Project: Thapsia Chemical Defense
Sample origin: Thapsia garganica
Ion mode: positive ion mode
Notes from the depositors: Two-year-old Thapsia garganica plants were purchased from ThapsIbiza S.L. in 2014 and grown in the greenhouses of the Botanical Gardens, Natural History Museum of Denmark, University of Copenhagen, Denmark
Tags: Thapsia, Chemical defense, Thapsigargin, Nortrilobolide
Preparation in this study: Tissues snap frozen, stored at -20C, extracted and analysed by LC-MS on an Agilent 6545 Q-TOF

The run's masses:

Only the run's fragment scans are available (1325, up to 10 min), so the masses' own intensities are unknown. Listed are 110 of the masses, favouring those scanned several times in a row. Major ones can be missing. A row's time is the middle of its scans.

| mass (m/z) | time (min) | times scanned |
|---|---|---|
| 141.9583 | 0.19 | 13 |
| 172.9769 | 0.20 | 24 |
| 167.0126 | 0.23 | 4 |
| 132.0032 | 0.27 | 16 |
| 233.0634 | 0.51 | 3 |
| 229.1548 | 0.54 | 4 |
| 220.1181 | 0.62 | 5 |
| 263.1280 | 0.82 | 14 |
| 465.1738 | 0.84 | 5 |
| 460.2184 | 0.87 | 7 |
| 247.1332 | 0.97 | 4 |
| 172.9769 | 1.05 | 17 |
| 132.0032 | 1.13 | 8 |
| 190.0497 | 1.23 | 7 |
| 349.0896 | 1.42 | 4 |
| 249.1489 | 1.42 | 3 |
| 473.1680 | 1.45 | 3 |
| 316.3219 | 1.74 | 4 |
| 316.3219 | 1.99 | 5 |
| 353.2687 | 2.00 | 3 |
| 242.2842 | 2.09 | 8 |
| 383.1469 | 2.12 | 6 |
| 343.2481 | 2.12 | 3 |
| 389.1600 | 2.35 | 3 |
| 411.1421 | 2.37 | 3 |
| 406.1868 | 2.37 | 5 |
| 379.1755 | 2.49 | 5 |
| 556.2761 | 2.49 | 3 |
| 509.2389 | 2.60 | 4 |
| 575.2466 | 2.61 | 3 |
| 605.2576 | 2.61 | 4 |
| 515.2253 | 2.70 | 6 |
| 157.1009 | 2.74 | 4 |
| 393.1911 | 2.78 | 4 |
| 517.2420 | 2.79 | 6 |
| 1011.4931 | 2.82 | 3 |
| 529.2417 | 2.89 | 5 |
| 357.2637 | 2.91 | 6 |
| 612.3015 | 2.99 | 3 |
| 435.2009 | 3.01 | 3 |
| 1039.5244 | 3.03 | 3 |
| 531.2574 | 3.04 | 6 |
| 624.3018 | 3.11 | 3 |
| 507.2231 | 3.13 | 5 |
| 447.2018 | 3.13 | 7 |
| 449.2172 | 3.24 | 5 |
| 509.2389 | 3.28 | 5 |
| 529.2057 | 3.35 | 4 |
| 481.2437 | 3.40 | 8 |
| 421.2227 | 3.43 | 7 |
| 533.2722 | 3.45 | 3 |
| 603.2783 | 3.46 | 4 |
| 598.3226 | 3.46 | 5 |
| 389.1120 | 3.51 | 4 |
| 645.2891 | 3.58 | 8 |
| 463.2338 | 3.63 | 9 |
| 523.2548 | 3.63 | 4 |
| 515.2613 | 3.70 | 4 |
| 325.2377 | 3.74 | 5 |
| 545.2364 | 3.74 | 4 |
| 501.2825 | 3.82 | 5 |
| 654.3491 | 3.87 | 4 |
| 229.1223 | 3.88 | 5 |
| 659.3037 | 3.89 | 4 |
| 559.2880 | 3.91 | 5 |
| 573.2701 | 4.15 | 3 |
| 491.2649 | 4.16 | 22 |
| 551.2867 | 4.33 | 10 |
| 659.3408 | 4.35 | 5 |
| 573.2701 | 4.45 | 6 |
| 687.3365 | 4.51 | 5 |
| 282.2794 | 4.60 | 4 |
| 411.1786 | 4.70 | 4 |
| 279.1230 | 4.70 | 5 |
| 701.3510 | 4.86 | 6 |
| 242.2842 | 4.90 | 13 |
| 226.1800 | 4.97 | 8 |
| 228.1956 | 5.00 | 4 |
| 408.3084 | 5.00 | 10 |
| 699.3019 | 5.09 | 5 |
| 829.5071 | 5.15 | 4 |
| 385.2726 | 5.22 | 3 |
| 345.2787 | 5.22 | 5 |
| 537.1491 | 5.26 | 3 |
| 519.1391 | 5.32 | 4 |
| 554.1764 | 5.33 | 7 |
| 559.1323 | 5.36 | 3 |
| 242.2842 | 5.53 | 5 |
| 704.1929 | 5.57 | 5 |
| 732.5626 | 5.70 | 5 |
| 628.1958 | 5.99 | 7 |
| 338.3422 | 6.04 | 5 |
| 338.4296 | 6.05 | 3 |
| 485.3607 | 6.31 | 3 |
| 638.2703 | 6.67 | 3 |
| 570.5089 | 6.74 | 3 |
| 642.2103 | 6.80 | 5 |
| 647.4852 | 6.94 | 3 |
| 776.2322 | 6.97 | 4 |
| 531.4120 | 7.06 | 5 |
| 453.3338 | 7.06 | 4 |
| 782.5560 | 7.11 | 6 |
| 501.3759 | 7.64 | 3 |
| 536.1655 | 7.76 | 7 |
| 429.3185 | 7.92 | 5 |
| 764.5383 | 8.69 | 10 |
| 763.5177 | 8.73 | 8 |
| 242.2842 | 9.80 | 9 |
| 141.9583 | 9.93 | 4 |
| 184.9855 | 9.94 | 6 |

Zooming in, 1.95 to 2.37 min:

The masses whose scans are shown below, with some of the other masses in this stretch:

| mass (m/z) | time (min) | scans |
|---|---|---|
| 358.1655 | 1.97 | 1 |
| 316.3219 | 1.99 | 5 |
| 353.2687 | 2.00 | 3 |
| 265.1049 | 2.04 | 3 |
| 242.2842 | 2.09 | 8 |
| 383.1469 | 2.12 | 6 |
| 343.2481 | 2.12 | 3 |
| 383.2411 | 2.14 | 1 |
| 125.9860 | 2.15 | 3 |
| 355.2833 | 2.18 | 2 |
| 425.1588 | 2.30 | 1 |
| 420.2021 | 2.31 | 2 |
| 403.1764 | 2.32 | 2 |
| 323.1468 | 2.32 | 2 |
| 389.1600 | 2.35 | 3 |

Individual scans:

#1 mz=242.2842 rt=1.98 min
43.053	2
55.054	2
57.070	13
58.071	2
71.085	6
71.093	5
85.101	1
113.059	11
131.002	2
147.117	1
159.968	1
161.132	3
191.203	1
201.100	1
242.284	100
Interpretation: Composition C16H36N+; not identified further.

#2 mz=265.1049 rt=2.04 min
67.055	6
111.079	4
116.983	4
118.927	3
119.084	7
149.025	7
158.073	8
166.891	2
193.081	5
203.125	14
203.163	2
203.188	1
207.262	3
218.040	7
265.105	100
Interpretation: Tentative composition C12H18NaO5+. This scan alone may not settle the call.

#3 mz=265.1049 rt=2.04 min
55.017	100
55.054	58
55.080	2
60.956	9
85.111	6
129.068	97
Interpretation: Tentative composition C12H18NaO5+.
Possible structures for C12H18O5 [M+Na]+ (probability):
  1-(2-prop-2-enoyloxypropoxy)propan-2-yl prop-2-enoate, C=CC(=O)OC(C)COCC(C)OC(=O)C=C (13%)
  not listed (87%)
Fragment ions:
  129.068: C10H9+
  55.054: C4H7+
  55.017: C3H3O+

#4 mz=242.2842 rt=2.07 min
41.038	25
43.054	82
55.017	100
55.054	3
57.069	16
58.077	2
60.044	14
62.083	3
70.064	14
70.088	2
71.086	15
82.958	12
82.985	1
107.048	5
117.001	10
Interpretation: Composition C16H36N+; not identified further.

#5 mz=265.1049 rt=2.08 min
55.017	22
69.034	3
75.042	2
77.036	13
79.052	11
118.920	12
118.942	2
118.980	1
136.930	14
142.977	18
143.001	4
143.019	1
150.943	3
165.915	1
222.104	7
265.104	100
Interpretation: Tentative composition C12H18NaO5+. This scan alone may not settle the call.

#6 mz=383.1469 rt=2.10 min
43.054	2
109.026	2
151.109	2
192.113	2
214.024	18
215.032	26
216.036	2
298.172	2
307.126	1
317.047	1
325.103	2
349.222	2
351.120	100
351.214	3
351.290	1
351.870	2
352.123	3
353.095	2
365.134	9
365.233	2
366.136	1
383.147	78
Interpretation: C20H24NaO6+; most likely C20H24O6 as [M+Na]+. No structure assigned.
Fragment ions:
  383.147: C20H24NaO6+ precursor
  365.134: C20H22NaO5+ (H2O lost)
  351.120: C19H20NaO5+ (CH4O lost)
  215.032: C10H8NaO4+

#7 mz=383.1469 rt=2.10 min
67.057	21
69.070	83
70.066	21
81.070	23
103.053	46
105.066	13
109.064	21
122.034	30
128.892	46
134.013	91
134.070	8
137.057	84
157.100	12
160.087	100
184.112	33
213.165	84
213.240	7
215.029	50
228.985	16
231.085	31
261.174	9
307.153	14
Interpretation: By mass alone: 157.100 C12H13+, 81.070 C6H9+, 70.066 C4H8N+, 69.070 C5H9+. Often a marker: 70.066 (proline immonium); isomers are possible.

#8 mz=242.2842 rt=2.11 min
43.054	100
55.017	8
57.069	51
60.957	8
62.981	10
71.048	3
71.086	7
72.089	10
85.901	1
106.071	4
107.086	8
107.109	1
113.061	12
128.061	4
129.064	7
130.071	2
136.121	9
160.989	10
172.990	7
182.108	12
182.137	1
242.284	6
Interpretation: Composition C16H36N+; not identified further. This scan alone may not settle the call.
Fragment ions:
  242.284: C16H36N+ precursor
  71.086: C5H11+
  57.069: C4H9+
  43.054: C3H7+

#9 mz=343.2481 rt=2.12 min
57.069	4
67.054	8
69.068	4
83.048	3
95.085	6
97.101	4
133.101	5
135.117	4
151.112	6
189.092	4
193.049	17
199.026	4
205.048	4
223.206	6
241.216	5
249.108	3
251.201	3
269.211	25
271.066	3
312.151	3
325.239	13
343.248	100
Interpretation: Tentative composition C19H35O5+.
Possible structures for C19H34O5 [M+H]+ (probability):
  2-(hydroxymethyl)-1,4-dioxacycloicosane-5,20-dione, O=C1CCCCCCCCCCCCCCC(=O)OC(CO)CO1 (15%)
  2,2,14,14-tetramethyl-8-oxopentadecanedioic acid, CC(C)(CCCCCC(=O)CCCCCC(C)(C)C(=O)O)C(=O)O (6%)
  CCOC(=O)C(C)(C)CCCCCC(=O)CCCC(C)(C)C(=O)O (in silico) (3%)
  not listed (76%)
Fragment ions:
  343.248: C19H35O5+ precursor
  325.239: C19H33O4+ (H2O lost)
  269.211: C16H29O3+ (C3H6O2 lost)
  251.201: C16H27O2+ (C3H8O3 lost)
  241.216: C15H29O2+
  223.206: C15H27O+
  151.112: C10H15O+
  135.117: C10H15+
  133.101: C10H13+
  97.101: C7H13+
  95.085: C7H11+
  67.054: C5H7+
  57.069: C4H9+

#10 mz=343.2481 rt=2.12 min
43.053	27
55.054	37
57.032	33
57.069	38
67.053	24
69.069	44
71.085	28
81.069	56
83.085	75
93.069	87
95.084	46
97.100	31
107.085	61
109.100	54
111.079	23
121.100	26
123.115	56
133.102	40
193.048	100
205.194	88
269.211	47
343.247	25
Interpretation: C19H35O5+; most likely C19H34O5 as [M+H]+. No structure assigned.
Fragment ions:
  343.247: C19H35O5+ precursor
  269.211: C16H29O3+ (C3H6O2 lost)
  205.194: C15H25+
  133.102: C10H13+
  123.115: C9H15+
  121.100: C9H13+
  109.100: C8H13+
  107.085: C8H11+
  97.100: C7H13+
  95.084: C7H11+
  93.069: C7H9+
  83.085: C6H11+
  81.069: C6H9+
  71.085: C5H11+
  69.069: C5H9+
  67.053: C5H7+
  57.069: C4H9+
  57.032: C3H5O+
  55.054: C4H7+
  43.053: C3H7+

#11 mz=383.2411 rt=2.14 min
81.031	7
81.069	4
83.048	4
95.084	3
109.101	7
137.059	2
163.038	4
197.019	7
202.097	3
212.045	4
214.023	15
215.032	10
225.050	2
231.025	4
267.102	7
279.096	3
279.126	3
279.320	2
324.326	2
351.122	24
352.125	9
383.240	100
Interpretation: Composition C19H36NaO6+; not identified further. Another ion of the same compound would help confirm this.

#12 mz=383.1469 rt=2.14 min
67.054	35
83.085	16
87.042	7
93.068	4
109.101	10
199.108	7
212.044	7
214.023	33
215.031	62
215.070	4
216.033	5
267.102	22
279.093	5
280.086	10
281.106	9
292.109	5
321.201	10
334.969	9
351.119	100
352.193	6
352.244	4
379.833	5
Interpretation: Tentative composition C20H24NaO6+.
Fragment ions:
  351.119: C19H20NaO5+ (CH4O lost)
  267.102: C17H15O3+
  215.070: C13H11O3+
  215.031: C10H8NaO4+
  214.023: C10H7NaO4+•
  199.108: C12H16NaO+
  109.101: C8H13+
  83.085: C6H11+
  67.054: C5H7+

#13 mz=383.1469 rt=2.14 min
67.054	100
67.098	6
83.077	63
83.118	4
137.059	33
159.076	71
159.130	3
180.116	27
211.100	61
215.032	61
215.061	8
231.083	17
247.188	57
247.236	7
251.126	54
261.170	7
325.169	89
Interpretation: Composition C20H24NaO6+; not identified further. This scan alone may not settle the call. Much of the strong signal is not assigned to this ion.

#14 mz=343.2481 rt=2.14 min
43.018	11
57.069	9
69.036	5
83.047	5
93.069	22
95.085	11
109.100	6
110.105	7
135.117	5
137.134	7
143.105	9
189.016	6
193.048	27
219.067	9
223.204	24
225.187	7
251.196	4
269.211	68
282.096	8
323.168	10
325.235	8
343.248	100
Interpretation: Tentative composition C19H35O5+.
Possible structures for C19H34O5 [M+H]+ (probability):
  2-(hydroxymethyl)-1,4-dioxacycloicosane-5,20-dione, O=C1CCCCCCCCCCCCCCC(=O)OC(CO)CO1 (19%)
  3-hydroxy-1,5-dioxacyclohenicosane-6,21-dione, O=C1CCCCCCCCCCCCCCC(=O)OCC(O)CO1 (11%)
  2,2,14,14-tetramethyl-8-oxopentadecanedioic acid, CC(C)(CCCCCC(=O)CCCCCC(C)(C)C(=O)O)C(=O)O (6%)
  not listed (64%)
Fragment ions:
  343.248: C19H35O5+ precursor
  325.235: C19H33O4+ (H2O lost)
  269.211: C16H29O3+ (C3H6O2 lost)
  223.204: C15H27O+
  135.117: C10H15+
  109.100: C8H13+
  95.085: C7H11+
  93.069: C7H9+
  57.069: C4H9+
  43.018: C2H3O+

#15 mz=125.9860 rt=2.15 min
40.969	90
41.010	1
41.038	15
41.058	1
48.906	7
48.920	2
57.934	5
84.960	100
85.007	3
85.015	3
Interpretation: Reads as inorganic or metal-containing ion. This scan alone may not settle the call.

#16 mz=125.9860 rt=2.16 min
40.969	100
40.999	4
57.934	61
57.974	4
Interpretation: Reads as inorganic or metal-containing ion. This scan alone may not settle the call.

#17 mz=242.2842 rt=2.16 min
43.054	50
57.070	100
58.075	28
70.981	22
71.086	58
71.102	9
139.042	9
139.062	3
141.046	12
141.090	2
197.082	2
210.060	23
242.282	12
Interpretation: Composition C16H36N+; not identified further. Likely class: Organonitrogen compounds. This scan alone may not settle the call.
Fragment ions:
  242.282: C16H36N+ precursor
  71.086: C5H11+
  57.070: C4H9+
  43.054: C3H7+

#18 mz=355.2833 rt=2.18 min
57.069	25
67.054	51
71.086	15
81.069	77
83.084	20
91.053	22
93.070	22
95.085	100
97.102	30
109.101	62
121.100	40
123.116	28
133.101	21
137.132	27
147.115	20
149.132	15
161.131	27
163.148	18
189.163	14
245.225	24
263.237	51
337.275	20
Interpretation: C21H39O4+; most likely C21H38O4 as [M+H]+. No structure assigned.
Fragment ions:
  337.275: C21H37O3+ (H2O lost)
  263.237: C18H31O+ (C3H8O3 lost)
  245.225: C18H29+
  189.163: C14H21+
  163.148: C12H19+
  161.131: C12H17+
  149.132: C11H17+
  147.115: C11H15+
  137.132: C10H17+
  133.101: C10H13+
  123.116: C9H15+
  121.100: C9H13+
  109.101: C8H13+
  97.102: C7H13+
  95.085: C7H11+
  93.070: C7H9+
  91.053: C7H7+
  83.084: C6H11+
  81.069: C6H9+
  71.086: C5H11+
  67.054: C5H7+
  57.069: C4H9+

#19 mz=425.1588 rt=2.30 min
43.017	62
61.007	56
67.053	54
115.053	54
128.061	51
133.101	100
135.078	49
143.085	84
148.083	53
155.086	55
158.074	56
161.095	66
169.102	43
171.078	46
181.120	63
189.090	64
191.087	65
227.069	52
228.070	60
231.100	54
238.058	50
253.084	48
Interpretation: C22H26NaO7+; most likely C22H26O7 as [M+Na]+. No structure assigned. Another ion of the same compound would help confirm this.
Fragment ions:
  238.058: C13H11NaO3+•
  227.069: C14H11O3+
  189.090: C12H13O2+
  181.120: C9H18NaO2+
  171.078: C10H12NaO+
  161.095: C11H13O+
  155.086: C12H11+
  143.085: C11H11+
  135.078: C7H12NaO+
  133.101: C10H13+
  128.061: C10H8+•
  67.053: C5H7+
  43.017: C2H3O+

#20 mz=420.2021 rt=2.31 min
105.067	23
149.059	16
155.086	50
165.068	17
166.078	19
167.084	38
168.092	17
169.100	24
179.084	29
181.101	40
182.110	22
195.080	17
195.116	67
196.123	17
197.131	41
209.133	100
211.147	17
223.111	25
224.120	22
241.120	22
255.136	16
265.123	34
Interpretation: Comes out with scan 19, and the two masses fit one molecule, C22H26O7, as [M+Na]+ there and [M+NH4]+ here. That would make the ion C22H30NO7+.
Possible structures for C22H26O7 [M+NH4]+ (probability):
  C=C1CC23CC1CCC2C12OC(=O)C(C)(C4OC4C1OC(C)=O)C2C3C(=O)OC (6%)
  C=C1CC23CC1(OC(C)=O)CCC2C12CCC(=O)C(C)(C(=O)O1)C2C3C(=O)OC (6%)
  not listed (88%)
Fragment ions:
  255.136: C17H19O2+
  241.120: C16H17O2+
  224.120: C16H16O+•
  223.111: C16H15O+
  211.147: C16H19+
  209.133: C16H17+
  197.131: C15H17+
  196.123: C15H16+•
  195.116: C15H15+
  195.080: C14H11O+
  182.110: C14H14+•
  181.101: C14H13+
  179.084: C14H11+
  169.100: C13H13+
  168.092: C13H12+•
  166.078: C13H10+•
  155.086: C12H11+
  149.059: C9H9O2+

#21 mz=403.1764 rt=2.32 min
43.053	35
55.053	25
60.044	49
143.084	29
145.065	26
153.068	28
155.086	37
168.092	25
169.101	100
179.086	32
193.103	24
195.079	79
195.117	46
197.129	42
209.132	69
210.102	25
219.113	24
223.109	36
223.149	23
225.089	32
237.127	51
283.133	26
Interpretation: Elutes with scan 19, and the two masses fit one molecule, C22H26O7, as [M+Na]+ there and [M+H]+ here. The ion is then C22H27O7+.
Fragment ions:
  283.133: C18H19O3+
  237.127: C17H17O+
  225.089: C15H13O2+
  223.149: C17H19+
  223.109: C16H15O+
  210.102: C15H14O+•
  209.132: C16H17+
  195.117: C15H15+
  195.079: C14H11O+
  179.086: C14H11+
  169.101: C13H13+
  168.092: C13H12+•
  153.068: C12H9+
  145.065: C10H9O+
  143.084: C11H11+
  55.053: C4H7+
  43.053: C3H7+

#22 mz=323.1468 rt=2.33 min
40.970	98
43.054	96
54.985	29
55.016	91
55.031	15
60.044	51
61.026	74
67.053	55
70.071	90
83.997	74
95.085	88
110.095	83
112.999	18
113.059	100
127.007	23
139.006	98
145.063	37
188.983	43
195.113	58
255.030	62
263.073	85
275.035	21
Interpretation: Tentative composition C15H24NaO6+. This scan alone may not settle the call. Much of the strong signal is not assigned to this ion.

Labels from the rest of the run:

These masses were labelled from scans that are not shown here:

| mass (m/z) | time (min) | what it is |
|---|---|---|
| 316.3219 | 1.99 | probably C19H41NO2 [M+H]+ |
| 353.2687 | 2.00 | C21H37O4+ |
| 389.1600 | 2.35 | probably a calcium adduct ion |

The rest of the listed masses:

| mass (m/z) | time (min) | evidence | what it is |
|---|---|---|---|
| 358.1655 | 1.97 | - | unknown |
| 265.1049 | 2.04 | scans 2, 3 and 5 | tentatively C12H18NaO5+ |
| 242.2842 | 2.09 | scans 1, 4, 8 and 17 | probably C16H36N+ |
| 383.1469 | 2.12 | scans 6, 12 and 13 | probably C20H24O6 [M+Na]+ |
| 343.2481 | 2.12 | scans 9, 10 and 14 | probably C19H34O5 [M+H]+ |
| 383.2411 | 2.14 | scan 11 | probably C19H36NaO6+ |
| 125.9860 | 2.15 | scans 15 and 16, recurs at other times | probably an inorganic or metal-containing ion (perhaps background, or a peak's tail) |
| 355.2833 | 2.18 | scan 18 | probably C21H38O4 [M+H]+ |
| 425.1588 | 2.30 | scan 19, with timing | probably [M+Na]+ of the molecule that gives 420.2021 (C22H26O7) |
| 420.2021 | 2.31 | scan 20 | probably C22H26O7 [M+NH4]+ |
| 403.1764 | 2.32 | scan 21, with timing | probably [M+H]+ of the molecule that gives 420.2021 (C22H26O7) |
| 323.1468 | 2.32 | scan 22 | tentatively C15H24NaO6+ (the spectrum may be mixed) |

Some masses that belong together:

- At 2.31 min, 3 masses probably come from one molecule, C22H26O7: 420.2021 [M+NH4]+, 403.1764 [M+H]+ and 425.1588 [M+Na]+.